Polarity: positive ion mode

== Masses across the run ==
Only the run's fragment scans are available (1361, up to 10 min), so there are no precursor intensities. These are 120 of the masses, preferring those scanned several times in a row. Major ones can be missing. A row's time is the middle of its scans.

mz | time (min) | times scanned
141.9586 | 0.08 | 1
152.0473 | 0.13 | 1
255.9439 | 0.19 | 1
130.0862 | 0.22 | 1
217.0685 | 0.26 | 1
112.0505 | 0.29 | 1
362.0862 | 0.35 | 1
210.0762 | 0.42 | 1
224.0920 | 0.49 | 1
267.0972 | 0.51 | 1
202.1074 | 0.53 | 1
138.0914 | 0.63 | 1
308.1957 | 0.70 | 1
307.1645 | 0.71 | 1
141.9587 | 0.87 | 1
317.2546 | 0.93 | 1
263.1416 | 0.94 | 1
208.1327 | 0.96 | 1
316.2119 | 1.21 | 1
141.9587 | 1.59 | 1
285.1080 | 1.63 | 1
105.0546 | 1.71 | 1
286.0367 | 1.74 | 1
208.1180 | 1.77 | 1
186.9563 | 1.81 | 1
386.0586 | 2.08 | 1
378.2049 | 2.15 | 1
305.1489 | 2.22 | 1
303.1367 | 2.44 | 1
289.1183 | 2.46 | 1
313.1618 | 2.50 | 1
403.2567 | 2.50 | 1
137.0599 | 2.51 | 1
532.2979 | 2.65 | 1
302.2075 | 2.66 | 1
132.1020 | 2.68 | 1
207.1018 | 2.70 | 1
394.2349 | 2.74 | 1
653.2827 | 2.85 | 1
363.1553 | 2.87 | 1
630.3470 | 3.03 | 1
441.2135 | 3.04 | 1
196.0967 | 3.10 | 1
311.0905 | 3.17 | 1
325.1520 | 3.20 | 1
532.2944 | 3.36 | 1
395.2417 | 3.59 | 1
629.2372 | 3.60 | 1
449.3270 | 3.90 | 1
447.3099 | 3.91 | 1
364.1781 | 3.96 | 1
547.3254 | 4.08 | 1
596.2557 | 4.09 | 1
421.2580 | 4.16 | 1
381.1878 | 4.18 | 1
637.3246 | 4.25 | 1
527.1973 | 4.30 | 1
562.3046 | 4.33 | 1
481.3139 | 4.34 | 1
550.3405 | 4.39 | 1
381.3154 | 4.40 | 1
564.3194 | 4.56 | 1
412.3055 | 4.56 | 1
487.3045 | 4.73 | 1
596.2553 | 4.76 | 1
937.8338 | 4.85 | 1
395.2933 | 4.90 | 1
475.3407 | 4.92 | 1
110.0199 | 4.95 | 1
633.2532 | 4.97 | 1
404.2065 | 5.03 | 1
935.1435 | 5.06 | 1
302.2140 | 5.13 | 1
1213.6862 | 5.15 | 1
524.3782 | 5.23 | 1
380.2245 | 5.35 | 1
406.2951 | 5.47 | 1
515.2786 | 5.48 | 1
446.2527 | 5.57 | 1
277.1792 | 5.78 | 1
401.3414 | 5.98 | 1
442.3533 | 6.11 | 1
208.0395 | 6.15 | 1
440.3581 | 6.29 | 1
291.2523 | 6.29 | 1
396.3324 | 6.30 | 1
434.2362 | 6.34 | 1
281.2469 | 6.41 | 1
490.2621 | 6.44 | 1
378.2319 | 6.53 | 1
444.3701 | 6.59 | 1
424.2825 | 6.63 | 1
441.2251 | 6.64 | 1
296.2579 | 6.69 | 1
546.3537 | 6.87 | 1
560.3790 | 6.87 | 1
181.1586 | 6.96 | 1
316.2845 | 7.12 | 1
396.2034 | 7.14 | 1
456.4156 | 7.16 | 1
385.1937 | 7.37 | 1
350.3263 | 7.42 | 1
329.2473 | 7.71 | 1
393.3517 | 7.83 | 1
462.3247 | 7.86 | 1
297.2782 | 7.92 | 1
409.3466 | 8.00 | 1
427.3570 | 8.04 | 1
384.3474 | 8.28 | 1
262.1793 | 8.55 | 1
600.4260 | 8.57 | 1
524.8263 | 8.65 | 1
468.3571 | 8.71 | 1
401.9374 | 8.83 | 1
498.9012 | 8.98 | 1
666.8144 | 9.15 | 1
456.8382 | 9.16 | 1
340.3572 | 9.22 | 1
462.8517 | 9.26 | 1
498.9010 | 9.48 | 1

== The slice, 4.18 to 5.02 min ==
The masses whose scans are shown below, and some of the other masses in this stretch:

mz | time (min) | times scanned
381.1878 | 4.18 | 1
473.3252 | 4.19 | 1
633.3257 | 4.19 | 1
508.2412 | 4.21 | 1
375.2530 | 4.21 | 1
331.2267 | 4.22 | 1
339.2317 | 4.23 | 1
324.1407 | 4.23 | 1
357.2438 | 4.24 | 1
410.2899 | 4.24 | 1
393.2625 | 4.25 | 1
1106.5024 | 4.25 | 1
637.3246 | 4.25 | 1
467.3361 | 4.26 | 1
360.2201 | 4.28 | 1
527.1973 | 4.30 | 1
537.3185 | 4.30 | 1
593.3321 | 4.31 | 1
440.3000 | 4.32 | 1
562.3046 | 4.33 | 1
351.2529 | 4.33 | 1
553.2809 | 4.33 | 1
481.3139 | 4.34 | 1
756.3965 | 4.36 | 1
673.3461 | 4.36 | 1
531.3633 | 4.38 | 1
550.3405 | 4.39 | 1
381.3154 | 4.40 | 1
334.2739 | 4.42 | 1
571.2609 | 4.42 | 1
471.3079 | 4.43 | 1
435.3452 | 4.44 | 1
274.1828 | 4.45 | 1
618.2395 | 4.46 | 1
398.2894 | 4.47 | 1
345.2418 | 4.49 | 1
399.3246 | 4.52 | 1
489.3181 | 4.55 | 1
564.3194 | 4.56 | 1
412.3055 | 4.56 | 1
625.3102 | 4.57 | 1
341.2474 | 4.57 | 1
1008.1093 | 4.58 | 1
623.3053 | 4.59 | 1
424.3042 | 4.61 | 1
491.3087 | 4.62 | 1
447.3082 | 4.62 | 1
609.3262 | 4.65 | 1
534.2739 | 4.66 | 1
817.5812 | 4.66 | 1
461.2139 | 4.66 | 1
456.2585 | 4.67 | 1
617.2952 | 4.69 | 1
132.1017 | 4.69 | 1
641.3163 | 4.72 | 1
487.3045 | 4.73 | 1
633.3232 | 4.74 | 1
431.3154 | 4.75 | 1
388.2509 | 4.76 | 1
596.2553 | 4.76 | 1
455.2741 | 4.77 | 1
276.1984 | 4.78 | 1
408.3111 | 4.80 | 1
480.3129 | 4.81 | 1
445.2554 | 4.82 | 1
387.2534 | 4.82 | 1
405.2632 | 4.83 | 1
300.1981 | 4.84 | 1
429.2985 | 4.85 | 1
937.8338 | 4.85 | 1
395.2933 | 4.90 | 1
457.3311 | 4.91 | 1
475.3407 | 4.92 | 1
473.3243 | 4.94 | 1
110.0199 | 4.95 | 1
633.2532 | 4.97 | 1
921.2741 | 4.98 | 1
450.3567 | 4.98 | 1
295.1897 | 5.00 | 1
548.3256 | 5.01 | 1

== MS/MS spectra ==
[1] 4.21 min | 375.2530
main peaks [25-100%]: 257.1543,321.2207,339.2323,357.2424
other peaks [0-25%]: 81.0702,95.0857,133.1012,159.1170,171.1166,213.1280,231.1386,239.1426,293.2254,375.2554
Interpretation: The ion is C23H35O4+. Confidence 1.00.
Peak assignments:
- 81.0702 C6H9+
- 95.0857 C7H11+
- 133.1012 C10H13+
- 159.1170 C12H15+
- 171.1166 C13H15+
- 213.1280 C15H17O+
- 231.1386 C15H19O2+
- 257.1543 C17H21O2+
- 293.2254 C22H29+
- 321.2207 C23H29O+ (3 H2O lost)
- 339.2323 C23H31O2+ (2 H2O lost)
- 357.2424 C23H33O3+ (H2O lost)
- 375.2554 C23H35O4+ precursor

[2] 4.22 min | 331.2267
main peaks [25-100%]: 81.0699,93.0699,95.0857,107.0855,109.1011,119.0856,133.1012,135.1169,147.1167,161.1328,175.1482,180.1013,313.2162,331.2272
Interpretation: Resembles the [M+H-H2O]+ spectrum of Androsterone (CC12CCC3C(CCC4CC(O)CCC43C)C1CCC2=O, m/z 273.2213); the precursor differs by +C2H2O2. That gives C21H31O3+. The link is tentative.
Peak assignments:
- 81.0699 C6H9+
- 93.0699 C7H9+
- 95.0857 C7H11+
- 107.0855 C8H11+
- 109.1011 C8H13+
- 119.0856 C9H11+
- 133.1012 C10H13+
- 135.1169 C10H15+
- 147.1167 C11H15+
- 161.1328 C12H17+
- 175.1482 C13H19+
- 313.2162 C21H29O2+ (H2O lost)
- 331.2272 C21H31O3+ precursor

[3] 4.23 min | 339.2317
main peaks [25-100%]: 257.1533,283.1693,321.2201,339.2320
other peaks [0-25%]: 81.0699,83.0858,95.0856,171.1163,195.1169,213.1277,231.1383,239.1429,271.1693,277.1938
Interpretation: Best ion formula, uncertain: C23H31O2+. Confidence 0.81.
Peak assignments:
- 81.0699 C6H9+
- 83.0858 C6H11+
- 95.0856 C7H11+
- 171.1163 C13H15+
- 195.1169 C15H15+
- 213.1277 C15H17O+
- 231.1383 C15H19O2+
- 239.1429 C17H19O+
- 257.1533 C17H21O2+ (C6H10 lost)
- 271.1693 C18H23O2+ (C5H8 lost)
- 283.1693 C19H23O2+ (C4H8 lost)
- 321.2201 C23H29O+ (H2O lost)
- 339.2320 C23H31O2+ precursor

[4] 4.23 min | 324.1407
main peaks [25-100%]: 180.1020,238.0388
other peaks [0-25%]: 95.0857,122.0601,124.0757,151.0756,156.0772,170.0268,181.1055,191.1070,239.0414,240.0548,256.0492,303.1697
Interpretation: Best ion formula, uncertain: C14H23NNaO6+. The call may need more than this one scan. Confidence 0.67.
Peak assignments:
- 95.0857 C7H11+
- 122.0601 C7H8NO+
- 124.0757 C7H10NO+
- 151.0756 C9H11O2+
- 180.1020 C10H14NO2+
- 191.1070 C12H15O2+

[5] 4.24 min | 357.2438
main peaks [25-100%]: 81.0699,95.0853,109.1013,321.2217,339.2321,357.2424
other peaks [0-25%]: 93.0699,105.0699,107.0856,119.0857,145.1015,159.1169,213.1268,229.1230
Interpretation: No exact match. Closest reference: 3-alpha-7-beta-12-keto, CC(CCC(=O)O)C1CCC2C3C(O)CC4CC(O)CCC4(C)C3CC(=O)C12C ([M+H-2H2O]+ 371.2581), shifted by -14.0157 (-CH2). Ion formula C23H33O3+. Treat the relationship as a lead only.
Peak assignments:
- 81.0699 C6H9+
- 93.0699 C7H9+
- 95.0853 C7H11+
- 105.0699 C8H9+
- 107.0856 C8H11+
- 119.0857 C9H11+
- 145.1015 C11H13+
- 159.1169 C12H15+
- 213.1268 C15H17O+
- 229.1230 C15H17O2+
- 321.2217 C23H29O+ (2 H2O lost)
- 339.2321 C23H31O2+ (H2O lost)
- 357.2424 C23H33O3+ precursor

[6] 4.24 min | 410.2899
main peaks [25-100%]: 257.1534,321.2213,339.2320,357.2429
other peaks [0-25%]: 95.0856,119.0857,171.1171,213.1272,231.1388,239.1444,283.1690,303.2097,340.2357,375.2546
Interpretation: Likely formula C23H36O5 ([M+NH4]+, ion C23H40NO5+). Confidence 0.95.
Peak assignments:
- 95.0856 C7H11+
- 119.0857 C9H11+
- 171.1171 C13H15+
- 213.1272 C15H17O+
- 321.2213 C23H29O+
- 339.2320 C23H31O2+
- 357.2429 C23H33O3+ (2 H2O + NH3 lost)
- 375.2546 C23H35O4+ (H2O + NH3 lost)
Chance of each structure for C23H36O5 [M+NH4]+:
- CC(CC(=O)O)C1CCC2C3C(=O)CC4CC(O)CCC4(C)C3CC(O)C12C: 48%
- CC12CCC(O)CC1CC(=O)C1C2CC(O)C2(C)C(CCCC(=O)O)CCC12: 5%
- CC(CCC(=O)O)C1CCC2C3C(O)CC4CC(O)CCC4(C)C3CC3OC312: 4%
- other: 43%

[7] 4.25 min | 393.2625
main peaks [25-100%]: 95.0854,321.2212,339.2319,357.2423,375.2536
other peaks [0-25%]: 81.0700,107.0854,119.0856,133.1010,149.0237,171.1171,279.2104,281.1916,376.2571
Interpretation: Appears at about the same time as scan 6, and together they fit one molecule, C23H36O5, as [M+NH4]+ there and [M+H]+ here. The ion is then C23H37O5+.
Peak assignments:
- 81.0700 C6H9+
- 95.0854 C7H11+
- 107.0854 C8H11+
- 119.0856 C9H11+
- 133.1010 C10H13+
- 149.0237 C8H5O3+
- 171.1171 C13H15+
- 279.2104 C21H27+
- 281.1916 C20H25O+
- 321.2212 C23H29O+
- 339.2319 C23H31O2+ (3 H2O lost)
- 357.2423 C23H33O3+ (2 H2O lost)
- 375.2536 C23H35O4+ (H2O lost)

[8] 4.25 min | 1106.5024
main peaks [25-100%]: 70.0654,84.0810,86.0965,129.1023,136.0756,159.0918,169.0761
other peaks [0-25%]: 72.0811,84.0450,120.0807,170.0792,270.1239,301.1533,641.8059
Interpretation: Small ions: 159.0918 C10H11N2+, 129.1023 C6H13N2O+, 120.0807 C8H10N+, 86.0965 C5H12N+, 84.0810 C5H10N+, 84.0450 C4H6NO+, 72.0811 C4H10N+, 70.0654 C4H8N+. Commonly read as 159.0918 (tryptophan immonium), 120.0807 (phenylalanine immonium), 86.0965 (leucine or isoleucine immonium), though other structures fit. Formula: undetermined. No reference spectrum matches.

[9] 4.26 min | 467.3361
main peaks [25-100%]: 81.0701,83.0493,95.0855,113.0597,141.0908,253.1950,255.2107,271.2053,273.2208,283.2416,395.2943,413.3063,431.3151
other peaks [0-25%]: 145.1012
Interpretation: The ion is C27H47O6+. Confidence 0.92.
Peak assignments:
- 81.0701 C6H9+
- 83.0493 C5H7O+
- 95.0855 C7H11+
- 113.0597 C6H9O2+
- 141.0908 C8H13O2+
- 145.1012 C11H13+
- 253.1950 C19H25+
- 255.2107 C19H27+
- 273.2208 C19H29O+
- 395.2943 C27H39O2+
- 413.3063 C27H41O3+ (3 H2O lost)
- 431.3151 C27H43O4+ (2 H2O lost)

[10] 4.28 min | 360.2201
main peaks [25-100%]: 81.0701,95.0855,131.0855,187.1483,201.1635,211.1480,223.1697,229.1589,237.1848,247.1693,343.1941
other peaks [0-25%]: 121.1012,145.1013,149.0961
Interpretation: Best ion formula, uncertain: C18H34NO4S+. Confidence 0.76.
Peak assignments:
- 81.0701 C6H9+
- 95.0855 C7H11+
- 121.1012 C9H13+
- 131.0855 C10H11+
- 145.1013 C11H13+
- 149.0961 C10H13O+
- 187.1483 C14H19+
- 201.1635 C15H21+
- 211.1480 C16H19+
- 223.1697 C14H23O2+
- 229.1589 C16H21O+
- 237.1848 C15H25O2+
- 247.1693 C16H23O2+
- 343.1941 C18H31O4S+ (NH3 lost)

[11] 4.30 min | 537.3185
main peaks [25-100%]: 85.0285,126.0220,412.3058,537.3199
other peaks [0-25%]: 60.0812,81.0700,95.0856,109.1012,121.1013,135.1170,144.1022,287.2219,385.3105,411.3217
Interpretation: Likely formula C25H48N2O8S ([M+H]+, ion C25H49N2O8S+). Confidence 0.96.
Peak assignments:
- 60.0812 C3H10N+
- 81.0700 C6H9+
- 85.0285 C4H5O2+
- 95.0856 C7H11+
- 109.1012 C8H13+
- 121.1013 C9H13+
- 126.0220 C2H8NO3S+
- 135.1170 C10H15+
- 144.1022 C7H14NO2+
- 287.2219 C16H31O4+
- 411.3217 C23H43N2O4+
- 412.3058 C23H42NO5+
- 537.3199 C25H49N2O8S+ precursor
Chance of each structure for C25H48N2O8S [M+H]+:
- C[N+](C)(C)CC(CC(=O)[O-])OC(=O)CCCCCCCCCCCCCCC(=O)NCCS(=O)(=O)O (in silico): 21%
- other: 79%

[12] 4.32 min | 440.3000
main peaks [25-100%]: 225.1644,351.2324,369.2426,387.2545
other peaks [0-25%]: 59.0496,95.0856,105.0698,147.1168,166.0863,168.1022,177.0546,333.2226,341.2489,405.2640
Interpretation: The ion is C24H42NO6+. Confidence 0.98.
Peak assignments:
- 59.0496 C3H7O+
- 95.0856 C7H11+
- 105.0698 C8H9+
- 147.1168 C11H15+
- 166.0863 C9H12NO2+
- 168.1022 C9H14NO2+
- 177.0546 C10H9O3+
- 225.1644 C17H21+
- 341.2489 C23H33O2+
- 351.2324 C24H31O2+
- 369.2426 C24H33O3+
- 387.2545 C24H35O4+ (2 H2O + NH3 lost)
- 405.2640 C24H37O5+ (H2O + NH3 lost)

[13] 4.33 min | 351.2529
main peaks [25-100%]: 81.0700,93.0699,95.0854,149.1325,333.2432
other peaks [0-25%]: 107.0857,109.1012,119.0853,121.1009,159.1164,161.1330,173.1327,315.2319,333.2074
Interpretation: Likely formula C21H34O4 ([M+H]+, ion C21H35O4+). Confidence 0.86.
Peak assignments:
- 81.0700 C6H9+
- 93.0699 C7H9+
- 95.0854 C7H11+
- 107.0857 C8H11+
- 109.1012 C8H13+
- 119.0853 C9H11+
- 121.1009 C9H13+
- 149.1325 C11H17+
- 159.1164 C12H15+
- 161.1330 C12H17+
- 173.1327 C13H17+
- 315.2319 C21H31O2+ (2 H2O lost)
- 333.2432 C21H33O3+ (H2O lost)
Chance of each structure for C21H34O4 [M+H]+:
- Tetrahydrocorticosterone, CC12CC(O)C3C(CCC4CC(O)CCC43C)C1CCC2C(=O)CO: 46%
- Pregnanetriolone, CC(O)C1(O)CCC2C3CCC4CC(O)CCC4(C)C3C(=O)CC21C: 13%
- Tetrahydrodeoxycortisol, CC12CCC(O)CC1CCC1C2CCC2(C)C1CCC2(O)C(=O)CO: 8%
- other: 33%

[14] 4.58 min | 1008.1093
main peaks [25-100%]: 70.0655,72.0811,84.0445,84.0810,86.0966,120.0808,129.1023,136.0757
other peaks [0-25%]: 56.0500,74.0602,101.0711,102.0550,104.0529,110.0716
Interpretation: Small ions: 136.0757 C8H10NO+, 129.1023 C6H13N2O+, 120.0808 C8H10N+, 102.0550 C4H8NO2+, 101.0711 C4H9N2O+, 86.0966 C5H12N+, 84.0810 C5H10N+, 84.0445 C4H6NO+, 74.0602 C3H8NO+, 72.0811 C4H10N+, 70.0655 C4H8N+, 56.0500 C3H6N+. Commonly read as 136.0757 (tyrosine immonium), 120.0808 (phenylalanine immonium), 86.0966 (leucine or isoleucine immonium), though other structures fit. Formula: undetermined. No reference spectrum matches.

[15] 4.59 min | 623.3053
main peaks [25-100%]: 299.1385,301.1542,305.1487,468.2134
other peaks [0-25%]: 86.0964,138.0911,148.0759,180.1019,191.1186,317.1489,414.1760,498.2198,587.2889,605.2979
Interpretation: Likely formula C33H42N4O8 ([M+H]+, ion C33H43N4O8+). Confidence 0.91.
Peak assignments:
- 86.0964 C5H12N+
- 138.0911 C8H12NO+
- 148.0759 C9H10NO+
- 180.1019 C10H14NO2+
- 191.1186 C11H15N2O+
- 299.1385 C17H19N2O3+
- 301.1542 C17H21N2O3+
- 305.1487 C16H21N2O4+
- 317.1489 C17H21N2O4+
- 414.1760 C17H26N4O8+•
- 468.2134 C25H30N3O6+
- 587.2889 C33H39N4O6+ (2 H2O lost)
- 605.2979 C33H41N4O7+ (H2O lost)

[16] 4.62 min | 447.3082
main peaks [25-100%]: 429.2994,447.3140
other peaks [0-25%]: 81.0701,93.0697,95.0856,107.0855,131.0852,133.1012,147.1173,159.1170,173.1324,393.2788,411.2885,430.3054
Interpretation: Neutral losses: H2O to 429.2994, 2 H2O to 411.2885. Formula candidates: C27H43O5+, score 0.78. If C27H43O5+: assigned product ions: 429.2994 C27H41O4+, 411.2885 C27H39O3+, 393.2788 C27H37O2+, 173.1324 C13H17+, 159.1170 C12H15+, 147.1173 C11H15+, 133.1012 C10H13+, 131.0852 C10H11+, 107.0855 C8H11+, 95.0856 C7H11+, 93.0697 C7H9+, 81.0701 C6H9+. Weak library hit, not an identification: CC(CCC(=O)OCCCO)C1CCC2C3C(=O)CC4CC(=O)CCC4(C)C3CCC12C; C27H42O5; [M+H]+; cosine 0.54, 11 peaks. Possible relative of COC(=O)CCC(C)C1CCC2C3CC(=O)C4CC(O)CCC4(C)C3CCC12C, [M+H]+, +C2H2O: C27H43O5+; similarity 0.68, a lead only.

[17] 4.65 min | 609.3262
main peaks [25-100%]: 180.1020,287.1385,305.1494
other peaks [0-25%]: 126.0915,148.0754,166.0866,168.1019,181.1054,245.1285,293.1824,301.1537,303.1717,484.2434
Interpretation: Likely formula C33H44N4O7 ([M+H]+, ion C33H45N4O7+). Confidence 0.97.
Peak assignments:
- 126.0915 C7H12NO+
- 148.0754 C9H10NO+
- 166.0866 C9H12NO2+
- 168.1019 C9H14NO2+
- 180.1020 C10H14NO2+
- 245.1285 C14H17N2O2+
- 287.1385 C16H19N2O3+
- 293.1824 C11H25N4O5+
- 301.1537 C17H21N2O3+
- 303.1717 C17H23N2O3+
- 305.1494 C16H21N2O4+
- 484.2434 C26H34N3O6+

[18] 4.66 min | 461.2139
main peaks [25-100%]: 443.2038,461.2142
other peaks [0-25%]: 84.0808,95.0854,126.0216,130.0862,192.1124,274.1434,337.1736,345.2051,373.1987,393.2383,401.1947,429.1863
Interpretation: Formula C21H28N6O6 ([M+H]+), rings plus double bonds: 11. No structure assigned.
Peak assignments:
- 84.0808 C5H10N+
- 95.0854 C7H11+
- 130.0862 C6H12NO2+
- 192.1124 C10H14N3O+
- 274.1434 C16H20NO3+
- 337.1736 C15H23N5O4+•
- 373.1987 C18H25N6O3+ (C3H4O3 lost)
- 429.1863 C20H25N6O5+ (CH4O lost)
- 443.2038 C21H27N6O5+ (H2O lost)
- 461.2142 C21H29N6O6+ precursor

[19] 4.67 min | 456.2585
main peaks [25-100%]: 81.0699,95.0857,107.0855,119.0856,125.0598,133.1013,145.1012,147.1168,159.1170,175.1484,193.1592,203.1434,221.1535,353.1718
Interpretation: Likely formula C23H34O8 ([M+NH4]+, ion C23H38NO8+). Confidence 0.97.
Peak assignments:
- 81.0699 C6H9+
- 95.0857 C7H11+
- 107.0855 C8H11+
- 119.0856 C9H11+
- 125.0598 C7H9O2+
- 133.1013 C10H13+
- 145.1012 C11H13+
- 147.1168 C11H15+
- 159.1170 C12H15+
- 175.1484 C13H19+
- 193.1592 C13H21O+
- 203.1434 C14H19O+
- 221.1535 C14H21O2+

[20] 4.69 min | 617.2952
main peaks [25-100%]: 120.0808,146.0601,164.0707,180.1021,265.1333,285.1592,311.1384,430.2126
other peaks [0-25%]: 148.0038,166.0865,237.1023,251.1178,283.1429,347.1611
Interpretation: Likely formula C34H40N4O7 ([M+H]+, ion C34H41N4O7+). Confidence 0.98.
Peak assignments:
- 120.0808 C8H10N+
- 146.0601 C9H8NO+
- 164.0707 C9H10NO2+
- 166.0865 C9H12NO2+
- 180.1021 C10H14NO2+
- 237.1023 C15H13N2O+
- 251.1178 C16H15N2O+
- 265.1333 C17H17N2O+
- 283.1429 C17H19N2O2+
- 285.1592 C17H21N2O2+
- 311.1384 C18H19N2O3+
- 347.1611 C18H23N2O5+
- 430.2126 C26H28N3O3+
Chance of each structure for C34H40N4O7 [M+H]+:
- C=CC1=C(C)C(Cc2[nH]c(C3c4[nH]c(Cc5[nH]c(C=O)c(C)c5CC)c(C)c4C(O)C3C(=O)O)c(CCC(=O)O)c2C)NC1=O (in silico): 11%
- other: 89%

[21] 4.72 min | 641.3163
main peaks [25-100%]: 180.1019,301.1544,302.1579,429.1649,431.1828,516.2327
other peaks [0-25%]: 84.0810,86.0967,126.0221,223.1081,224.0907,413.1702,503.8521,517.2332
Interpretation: Small ions: 86.0967 C5H12N+, 84.0810 C5H10N+. Formula: undetermined. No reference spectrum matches.

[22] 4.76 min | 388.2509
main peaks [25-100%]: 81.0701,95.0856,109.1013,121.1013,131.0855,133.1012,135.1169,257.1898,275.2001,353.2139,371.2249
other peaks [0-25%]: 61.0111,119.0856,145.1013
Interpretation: Best ion formula, uncertain: C20H38NO4S+. Confidence 0.79.
Peak assignments:
- 61.0111 C2H5S+
- 81.0701 C6H9+
- 95.0856 C7H11+
- 109.1013 C8H13+
- 119.0856 C9H11+
- 121.1013 C9H13+
- 131.0855 C10H11+
- 133.1012 C10H13+
- 135.1169 C10H15+
- 145.1013 C11H13+
- 257.1898 C18H25O+
- 275.2001 C18H27O2+
- 353.2139 C20H33O3S+ (H2O + NH3 lost)
- 371.2249 C20H35O4S+ (NH3 lost)

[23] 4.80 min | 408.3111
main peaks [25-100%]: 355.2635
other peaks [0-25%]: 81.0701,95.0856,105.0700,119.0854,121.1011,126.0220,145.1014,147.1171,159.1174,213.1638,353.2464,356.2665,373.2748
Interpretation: The ion is C24H42NO4+. Confidence 1.00. Class: Steroids and steroid derivatives.
Peak assignments:
- 81.0701 C6H9+
- 95.0856 C7H11+
- 105.0700 C8H9+
- 119.0854 C9H11+
- 121.1011 C9H13+
- 145.1014 C11H13+
- 147.1171 C11H15+
- 159.1174 C12H15+
- 213.1638 C16H21+
- 355.2635 C24H35O2+ (2 H2O + NH3 lost)
- 373.2748 C24H37O3+ (H2O + NH3 lost)
Chance of each structure for C24H38O4 [M+NH4]+:
- Apocholic acid, CC(CCC(=O)O)C1CCC2=C3CCC4CC(O)CCC4(C)C3CC(O)C21C: 37%
- 7alpha-hydroxy-3-oxo-5beta-cholan-24-oate, CC(CCC(=O)O)C1CCC2C3C(O)CC4CC(=O)CCC4(C)C3CCC12C: 7%
- other: 56%

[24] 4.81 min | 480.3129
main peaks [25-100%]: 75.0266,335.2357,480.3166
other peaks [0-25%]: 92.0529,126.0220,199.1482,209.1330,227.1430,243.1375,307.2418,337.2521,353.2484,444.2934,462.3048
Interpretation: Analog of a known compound (CSCCNC1CCC2(C)C(C1)CC(O)C1C2CC(O)C2(C)C(C(C)CCC(=O)O)CCC12); mass difference -2.0157, -H2. That gives C27H45NO4S ([M+H]+). The link is tentative.
Peak assignments:
- 75.0266 C3H7S+
- 92.0529 C3H10NS+
- 199.1482 C15H19+
- 209.1330 C16H17+
- 227.1430 C16H19O+
- 243.1375 C16H19O2+
- 335.2357 C24H31O+
- 337.2521 C24H33O+
- 353.2484 C24H33O2+
- 444.2934 C27H42NO2S+ (2 H2O lost)
- 462.3048 C27H44NO3S+ (H2O lost)
- 480.3166 C27H46NO4S+ precursor

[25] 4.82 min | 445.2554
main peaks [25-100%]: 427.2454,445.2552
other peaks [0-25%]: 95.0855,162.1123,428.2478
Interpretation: Likely formula C24H38O6 ([M+Na]+, ion C24H38NaO6+). Confidence 0.91.
Peak assignments:
- 95.0855 C7H11+
- 427.2454 C24H36NaO5+ (H2O lost)
- 445.2552 C24H38NaO6+ precursor

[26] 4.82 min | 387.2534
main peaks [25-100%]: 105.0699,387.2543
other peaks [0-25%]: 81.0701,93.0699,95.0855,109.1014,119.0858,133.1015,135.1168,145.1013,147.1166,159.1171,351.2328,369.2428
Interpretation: The ion is C24H35O4+. Confidence 1.00.
Peak assignments:
- 81.0701 C6H9+
- 93.0699 C7H9+
- 95.0855 C7H11+
- 105.0699 C8H9+
- 109.1014 C8H13+
- 119.0858 C9H11+
- 133.1015 C10H13+
- 135.1168 C10H15+
- 145.1013 C11H13+
- 147.1166 C11H15+
- 159.1171 C12H15+
- 351.2328 C24H31O2+ (2 H2O lost)
- 369.2428 C24H33O3+ (H2O lost)
- 387.2543 C24H35O4+ precursor

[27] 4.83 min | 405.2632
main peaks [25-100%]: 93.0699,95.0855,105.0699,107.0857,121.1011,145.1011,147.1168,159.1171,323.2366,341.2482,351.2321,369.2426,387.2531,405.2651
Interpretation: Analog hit: Muricholic acid | CC(CCC(=O)O)C1CCC2C3C(O)C(O)C4CC(O)CCC4(C)C3CCC12C | [M+H-2H2O]+ | delta +31.9898 | +O2. Ion formula C24H37O5+. The formula is firmer than the structure.
Peak assignments:
- 93.0699 C7H9+
- 95.0855 C7H11+
- 105.0699 C8H9+
- 107.0857 C8H11+
- 121.1011 C9H13+
- 145.1011 C11H13+
- 147.1168 C11H15+
- 159.1171 C12H15+
- 351.2321 C24H31O2+ (3 H2O lost)
- 369.2426 C24H33O3+ (2 H2O lost)
- 387.2531 C24H35O4+ (H2O lost)
- 405.2651 C24H37O5+ precursor

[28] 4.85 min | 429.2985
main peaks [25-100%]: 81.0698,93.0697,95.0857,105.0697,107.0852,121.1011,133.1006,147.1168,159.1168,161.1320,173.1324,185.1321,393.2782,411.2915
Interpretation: The ion is C27H41O4+. Confidence 1.00.
Peak assignments:
- 81.0698 C6H9+
- 93.0697 C7H9+
- 95.0857 C7H11+
- 105.0697 C8H9+
- 107.0852 C8H11+
- 121.1011 C9H13+
- 133.1006 C10H13+
- 147.1168 C11H15+
- 159.1168 C12H15+
- 161.1320 C12H17+
- 173.1324 C13H17+
- 185.1321 C14H17+
- 393.2782 C27H37O2+ (2 H2O lost)
- 411.2915 C27H39O3+ (H2O lost)

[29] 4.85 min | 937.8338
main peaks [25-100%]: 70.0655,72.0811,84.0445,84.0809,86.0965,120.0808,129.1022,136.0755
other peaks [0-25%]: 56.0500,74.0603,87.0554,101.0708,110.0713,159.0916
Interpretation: Small ions: 159.0916 C10H11N2+, 120.0808 C8H10N+, 110.0713 C5H8N3+, 101.0708 C4H9N2O+, 87.0554 C3H7N2O+, 86.0965 C5H12N+, 84.0809 C5H10N+, 84.0445 C4H6NO+, 74.0603 C3H8NO+, 72.0811 C4H10N+, 70.0655 C4H8N+, 56.0500 C3H6N+. Commonly read as 120.0808 (phenylalanine immonium), 110.0713 (histidine immonium), 86.0965 (leucine or isoleucine immonium), though other structures fit. Formula: undetermined. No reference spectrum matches.

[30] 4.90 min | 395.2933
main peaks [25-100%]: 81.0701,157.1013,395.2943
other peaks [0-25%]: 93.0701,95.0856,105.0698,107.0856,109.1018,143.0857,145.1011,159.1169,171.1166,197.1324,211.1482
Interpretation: The ion is C27H39O2+. Confidence 1.00.
Peak assignments:
- 81.0701 C6H9+
- 93.0701 C7H9+
- 95.0856 C7H11+
- 105.0698 C8H9+
- 107.0856 C8H11+
- 109.1018 C8H13+
- 143.0857 C11H11+
- 145.1011 C11H13+
- 157.1013 C12H13+
- 159.1169 C12H15+
- 171.1166 C13H15+
- 197.1324 C15H17+
- 211.1482 C16H19+
- 395.2943 C27H39O2+ precursor

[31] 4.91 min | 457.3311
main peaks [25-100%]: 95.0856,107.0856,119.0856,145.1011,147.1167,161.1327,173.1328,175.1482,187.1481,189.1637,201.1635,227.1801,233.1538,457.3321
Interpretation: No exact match. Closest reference: Asiatic Acid, CC1CCC2(C(=O)O)CCC3(C)C(=CCC4C5(C)CC(O)C(O)C(C)(CO)C5CCC43C)C2C1C ([M+H-H2O]+ 471.3469), shifted by -14.0157 (-CH2). That gives C29H45O4+. The formula is firmer than the structure.
Peak assignments:
- 95.0856 C7H11+
- 107.0856 C8H11+
- 119.0856 C9H11+
- 145.1011 C11H13+
- 147.1167 C11H15+
- 161.1327 C12H17+
- 173.1328 C13H17+
- 175.1482 C13H19+
- 187.1481 C14H19+
- 189.1637 C14H21+
- 201.1635 C15H21+
- 233.1538 C15H21O2+
- 457.3321 C29H45O4+ precursor

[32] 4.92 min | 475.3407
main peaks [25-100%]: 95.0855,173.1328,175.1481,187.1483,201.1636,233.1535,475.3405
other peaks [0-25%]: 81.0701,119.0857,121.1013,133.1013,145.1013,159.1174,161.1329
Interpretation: Level 3: related to the [M+H]+ ion of ilexgeninA, CC1CCC2(C(=O)O)CCC3(C)C(=CCC4C5(C)CCC(O)C(C)(C(=O)O)C5CCC43C)C2C1(C)O, with -CO (-27.9949 Da). Ion C29H47O5+, neutral C29H46O5. The formula is firmer than the structure.
Peak assignments:
- 81.0701 C6H9+
- 95.0855 C7H11+
- 119.0857 C9H11+
- 121.1013 C9H13+
- 133.1013 C10H13+
- 145.1013 C11H13+
- 159.1174 C12H15+
- 161.1329 C12H17+
- 173.1328 C13H17+
- 175.1481 C13H19+
- 187.1483 C14H19+
- 201.1636 C15H21+
- 475.3405 C29H47O5+ precursor

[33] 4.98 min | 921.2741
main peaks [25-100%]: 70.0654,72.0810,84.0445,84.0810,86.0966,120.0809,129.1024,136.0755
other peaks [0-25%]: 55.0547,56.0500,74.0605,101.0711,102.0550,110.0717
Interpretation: Small ions: 129.1024 C6H13N2O+, 120.0809 C8H10N+, 102.0550 C4H8NO2+, 101.0711 C4H9N2O+, 86.0966 C5H12N+, 84.0810 C5H10N+, 84.0445 C4H6NO+, 74.0605 C3H8NO+, 72.0810 C4H10N+, 70.0654 C4H8N+, 56.0500 C3H6N+, 55.0547 C4H7+. Commonly read as 120.0809 (phenylalanine immonium), 86.0966 (leucine or isoleucine immonium), 84.0810 (lysine or pipecolate immonium), though other structures fit. Formula: undetermined. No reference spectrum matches.

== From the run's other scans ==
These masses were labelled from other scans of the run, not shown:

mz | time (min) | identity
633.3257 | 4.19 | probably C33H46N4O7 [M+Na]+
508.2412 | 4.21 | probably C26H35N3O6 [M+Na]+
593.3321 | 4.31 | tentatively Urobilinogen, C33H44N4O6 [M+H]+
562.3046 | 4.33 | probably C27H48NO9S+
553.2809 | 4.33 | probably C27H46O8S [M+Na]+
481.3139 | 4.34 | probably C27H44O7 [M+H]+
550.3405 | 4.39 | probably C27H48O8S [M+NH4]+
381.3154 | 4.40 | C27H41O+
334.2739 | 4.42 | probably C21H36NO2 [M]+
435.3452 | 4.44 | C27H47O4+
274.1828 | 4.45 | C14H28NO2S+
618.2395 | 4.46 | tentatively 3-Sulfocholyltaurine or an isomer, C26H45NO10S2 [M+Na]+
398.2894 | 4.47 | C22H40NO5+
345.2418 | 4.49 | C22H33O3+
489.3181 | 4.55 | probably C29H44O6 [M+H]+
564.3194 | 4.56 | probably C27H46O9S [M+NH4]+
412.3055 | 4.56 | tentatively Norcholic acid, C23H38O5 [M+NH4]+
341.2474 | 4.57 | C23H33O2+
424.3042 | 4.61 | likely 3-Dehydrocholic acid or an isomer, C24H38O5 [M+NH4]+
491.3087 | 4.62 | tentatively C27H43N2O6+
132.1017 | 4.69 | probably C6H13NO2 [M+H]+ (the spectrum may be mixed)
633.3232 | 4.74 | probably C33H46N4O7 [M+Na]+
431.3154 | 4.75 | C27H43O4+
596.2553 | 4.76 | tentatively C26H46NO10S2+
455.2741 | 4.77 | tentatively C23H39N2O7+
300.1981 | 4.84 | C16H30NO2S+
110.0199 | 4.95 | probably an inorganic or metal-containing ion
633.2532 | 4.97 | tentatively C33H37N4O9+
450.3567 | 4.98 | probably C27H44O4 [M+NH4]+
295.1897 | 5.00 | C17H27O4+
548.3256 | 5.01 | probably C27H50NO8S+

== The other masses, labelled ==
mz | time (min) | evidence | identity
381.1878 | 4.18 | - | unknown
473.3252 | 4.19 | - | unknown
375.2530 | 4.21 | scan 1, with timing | probably [M+H-H2O]+ of the molecule that gives 410.2899 (C23H36O5)
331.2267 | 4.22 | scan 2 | C21H31O3+
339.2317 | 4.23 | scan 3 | tentatively C23H31O2+
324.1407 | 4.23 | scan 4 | tentatively C14H23NNaO6+
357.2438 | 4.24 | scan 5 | C23H33O3+
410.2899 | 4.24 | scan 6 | probably C23H36O5 [M+NH4]+
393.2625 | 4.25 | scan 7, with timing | probably [M+H]+ of the molecule that gives 410.2899 (C23H36O5)
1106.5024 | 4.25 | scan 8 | unknown
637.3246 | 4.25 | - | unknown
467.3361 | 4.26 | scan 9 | C27H47O6+
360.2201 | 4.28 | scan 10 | tentatively C18H34NO4S+
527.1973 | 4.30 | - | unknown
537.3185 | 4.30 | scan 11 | probably C25H48N2O8S [M+H]+
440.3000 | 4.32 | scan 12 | C24H42NO6+
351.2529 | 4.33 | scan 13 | probably C21H34O4 [M+H]+
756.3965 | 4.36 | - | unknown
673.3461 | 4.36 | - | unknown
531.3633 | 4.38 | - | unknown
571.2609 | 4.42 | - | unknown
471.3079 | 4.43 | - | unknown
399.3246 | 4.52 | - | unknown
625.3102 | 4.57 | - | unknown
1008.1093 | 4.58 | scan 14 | unknown
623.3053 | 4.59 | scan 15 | probably C33H42N4O8 [M+H]+
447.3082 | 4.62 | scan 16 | unknown
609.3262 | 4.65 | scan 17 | probably C33H44N4O7 [M+H]+
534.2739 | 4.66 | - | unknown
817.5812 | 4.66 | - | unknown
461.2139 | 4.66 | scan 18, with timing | probably C21H28N6O6 [M+H]+, though it may just be [M+Na]+ of the molecule that gives 456.2585 (C23H34O8)
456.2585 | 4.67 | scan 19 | probably C23H34O8 [M+NH4]+
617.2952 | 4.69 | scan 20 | probably C34H40N4O7 [M+H]+
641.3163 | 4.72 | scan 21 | unknown
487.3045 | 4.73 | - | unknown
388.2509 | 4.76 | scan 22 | tentatively C20H38NO4S+
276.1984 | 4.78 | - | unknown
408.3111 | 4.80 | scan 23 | C24H42NO4+
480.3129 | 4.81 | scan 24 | probably C27H45NO4S [M+H]+
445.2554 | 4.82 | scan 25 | probably C24H38O6 [M+Na]+
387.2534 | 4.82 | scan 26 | C24H35O4+
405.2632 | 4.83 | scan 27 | C24H37O5+
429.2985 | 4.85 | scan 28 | C27H41O4+
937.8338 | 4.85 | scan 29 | unknown
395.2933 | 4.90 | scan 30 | C27H39O2+
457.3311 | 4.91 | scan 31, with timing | probably [M+H-H2O]+ of the molecule that gives 475.3407 (C29H46O5)
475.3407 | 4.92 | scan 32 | probably C29H46O5 [M+H]+
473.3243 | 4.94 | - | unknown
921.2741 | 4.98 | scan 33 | unknown

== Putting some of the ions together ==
- At 4.24 min, 3 masses probably come from one molecule, C23H36O5: 410.2899 [M+NH4]+, 393.2625 [M+H]+ and 375.2530 [M+H-H2O]+.
- At 4.92 min, 2 masses probably come from one molecule, C29H46O5: 475.3407 [M+H]+ and 457.3311 [M+H-H2O]+.